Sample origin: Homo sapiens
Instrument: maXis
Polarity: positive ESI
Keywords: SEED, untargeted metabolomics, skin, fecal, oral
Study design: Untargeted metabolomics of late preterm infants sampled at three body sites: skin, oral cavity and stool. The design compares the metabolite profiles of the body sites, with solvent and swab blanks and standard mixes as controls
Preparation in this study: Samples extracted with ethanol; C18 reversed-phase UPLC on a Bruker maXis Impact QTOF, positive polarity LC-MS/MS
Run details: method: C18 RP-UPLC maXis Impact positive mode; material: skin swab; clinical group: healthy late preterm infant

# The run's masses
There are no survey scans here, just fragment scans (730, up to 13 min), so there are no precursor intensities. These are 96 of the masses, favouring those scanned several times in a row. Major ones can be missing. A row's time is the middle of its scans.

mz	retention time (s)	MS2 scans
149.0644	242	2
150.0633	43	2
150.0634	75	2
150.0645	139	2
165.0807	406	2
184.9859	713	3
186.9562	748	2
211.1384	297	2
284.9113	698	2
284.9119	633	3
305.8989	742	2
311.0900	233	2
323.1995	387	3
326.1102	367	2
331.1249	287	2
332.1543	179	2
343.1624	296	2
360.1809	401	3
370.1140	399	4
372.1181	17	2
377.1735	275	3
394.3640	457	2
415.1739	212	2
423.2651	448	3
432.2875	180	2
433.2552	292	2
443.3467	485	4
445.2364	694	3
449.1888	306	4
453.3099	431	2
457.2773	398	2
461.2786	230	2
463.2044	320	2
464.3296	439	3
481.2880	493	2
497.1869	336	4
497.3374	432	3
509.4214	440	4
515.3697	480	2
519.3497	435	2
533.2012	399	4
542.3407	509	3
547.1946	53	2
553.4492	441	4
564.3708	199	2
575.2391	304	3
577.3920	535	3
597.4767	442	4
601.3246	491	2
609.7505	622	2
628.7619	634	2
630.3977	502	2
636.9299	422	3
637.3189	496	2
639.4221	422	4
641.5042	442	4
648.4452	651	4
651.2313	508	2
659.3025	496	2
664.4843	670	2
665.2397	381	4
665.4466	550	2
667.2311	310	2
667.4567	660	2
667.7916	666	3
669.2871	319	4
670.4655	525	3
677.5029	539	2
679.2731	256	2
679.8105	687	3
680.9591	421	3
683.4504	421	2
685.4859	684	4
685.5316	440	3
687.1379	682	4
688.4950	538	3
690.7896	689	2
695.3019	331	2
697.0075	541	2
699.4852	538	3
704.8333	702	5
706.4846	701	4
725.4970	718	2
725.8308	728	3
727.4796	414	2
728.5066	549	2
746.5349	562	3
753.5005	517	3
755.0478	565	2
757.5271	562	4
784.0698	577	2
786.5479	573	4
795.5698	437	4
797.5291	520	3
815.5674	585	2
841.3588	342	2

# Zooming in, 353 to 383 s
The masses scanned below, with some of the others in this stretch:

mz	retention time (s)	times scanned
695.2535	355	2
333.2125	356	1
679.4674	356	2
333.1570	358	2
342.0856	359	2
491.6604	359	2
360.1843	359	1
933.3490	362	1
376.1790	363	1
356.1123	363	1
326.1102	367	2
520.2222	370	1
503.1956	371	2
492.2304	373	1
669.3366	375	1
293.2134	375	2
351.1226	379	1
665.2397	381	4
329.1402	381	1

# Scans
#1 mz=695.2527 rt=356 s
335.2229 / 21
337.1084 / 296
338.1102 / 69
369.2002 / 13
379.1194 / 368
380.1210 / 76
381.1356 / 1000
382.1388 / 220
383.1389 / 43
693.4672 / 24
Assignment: Formula candidates: C33H43O16+, score 0.39; C31H44NaO16+, score 0.12.

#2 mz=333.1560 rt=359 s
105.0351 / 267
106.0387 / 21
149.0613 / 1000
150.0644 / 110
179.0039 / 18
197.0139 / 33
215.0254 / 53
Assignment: Tentatively Diethylene glycol dibenzoate, O=C(OCCOCCOC(=O)c1ccccc1)c1ccccc1 (C18H18O5, [M+NH4]+). The selected precursor is its M+1 isotope peak. Confidence 0.62.

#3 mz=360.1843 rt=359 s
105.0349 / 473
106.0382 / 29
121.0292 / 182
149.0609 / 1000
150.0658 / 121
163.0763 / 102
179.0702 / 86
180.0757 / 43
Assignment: Best ion formula, uncertain: C20H26NO5+. Confidence 0.53.
Peak formulas, by exact mass:
105.0349 C7H5O+
121.0292 C7H5O2+
149.0609 C9H9O2+
163.0763 C10H11O2+
179.0702 C10H11O3+

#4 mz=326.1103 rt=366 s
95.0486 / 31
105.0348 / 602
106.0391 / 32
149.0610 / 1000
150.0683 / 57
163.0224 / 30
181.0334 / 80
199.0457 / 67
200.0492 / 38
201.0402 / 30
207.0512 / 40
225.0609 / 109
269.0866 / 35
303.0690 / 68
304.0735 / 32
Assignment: Formula candidates: C11H20NO10+, score 0.18.

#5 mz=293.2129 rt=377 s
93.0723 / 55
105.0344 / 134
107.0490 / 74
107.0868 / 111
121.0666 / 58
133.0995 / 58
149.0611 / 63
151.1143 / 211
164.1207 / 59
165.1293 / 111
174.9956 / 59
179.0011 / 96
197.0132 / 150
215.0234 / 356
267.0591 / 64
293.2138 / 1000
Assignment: Composition C18H29O3+; not identified further. A better scan would help confirm this.

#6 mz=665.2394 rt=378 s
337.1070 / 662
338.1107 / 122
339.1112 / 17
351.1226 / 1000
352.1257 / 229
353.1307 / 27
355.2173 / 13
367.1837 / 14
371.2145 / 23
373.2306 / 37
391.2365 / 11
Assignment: Formula candidates: C27H41N2O17+, score 0.09.

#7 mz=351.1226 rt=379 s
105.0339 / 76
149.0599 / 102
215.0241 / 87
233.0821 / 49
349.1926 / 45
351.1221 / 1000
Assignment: Composition C21H19O5+; not identified further. A better scan would help confirm this. Confidence 0.92.
Peak formulas, by exact mass:
105.0339 C7H5O+
149.0599 C9H9O2+
233.0821 C13H13O4+
351.1221 precursor

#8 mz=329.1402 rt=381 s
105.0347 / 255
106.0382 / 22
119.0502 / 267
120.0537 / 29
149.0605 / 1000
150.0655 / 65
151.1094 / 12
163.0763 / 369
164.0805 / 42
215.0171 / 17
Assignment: Tentatively 2-(2-benzoyloxyethoxy)ethyl 4-methylbenzoate, Cc1ccc(C(=O)OCCOCCOC(=O)c2ccccc2)cc1 (C19H20O5, [M+H]+). Confidence 0.61. Class: Benzene and substituted derivatives.
Ranked candidates for C19H20O5 [M+H]+:
2-(2-benzoyloxyethoxy)ethyl 4-methylbenzoate, Cc1ccc(C(=O)OCCOCCOC(=O)c2ccccc2)cc1, p=0.61
other, p=0.39
Peak formulas, by exact mass:
105.0347 C7H5O+
119.0502 C8H7O+
149.0605 C9H9O2+
163.0763 C10H11O2+

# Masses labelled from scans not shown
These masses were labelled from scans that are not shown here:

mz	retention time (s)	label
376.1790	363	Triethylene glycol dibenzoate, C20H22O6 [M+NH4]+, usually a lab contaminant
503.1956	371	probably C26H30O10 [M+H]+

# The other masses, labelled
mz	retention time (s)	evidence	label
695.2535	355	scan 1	no label
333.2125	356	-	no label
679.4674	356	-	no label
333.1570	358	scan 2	perhaps an isotope peak of C18H22NO5+
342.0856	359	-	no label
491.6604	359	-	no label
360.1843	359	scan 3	tentatively C20H26NO5+
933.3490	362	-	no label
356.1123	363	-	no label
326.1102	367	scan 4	no label
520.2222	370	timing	probably [M+NH4]+ of the molecule that gives 503.1956 (C26H30O10)
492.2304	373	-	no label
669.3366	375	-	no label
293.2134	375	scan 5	probably C18H29O3+
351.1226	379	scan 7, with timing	probably C21H19O5+, though it may just be [M+Na]+ of the molecule that gives 329.1402 (tentatively 2-(2-benzoyloxyethoxy)ethyl 4-methylbenzoate), usually a lab contaminant
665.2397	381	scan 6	no label
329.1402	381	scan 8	tentatively 2-(2-benzoyloxyethoxy)ethyl 4-methylbenzoate, C19H20O5 [M+H]+, usually a lab contaminant

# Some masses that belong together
- At 371 s, 2 masses probably come from one molecule, C26H30O10: 503.1956 [M+H]+ and 520.2222 [M+NH4]+.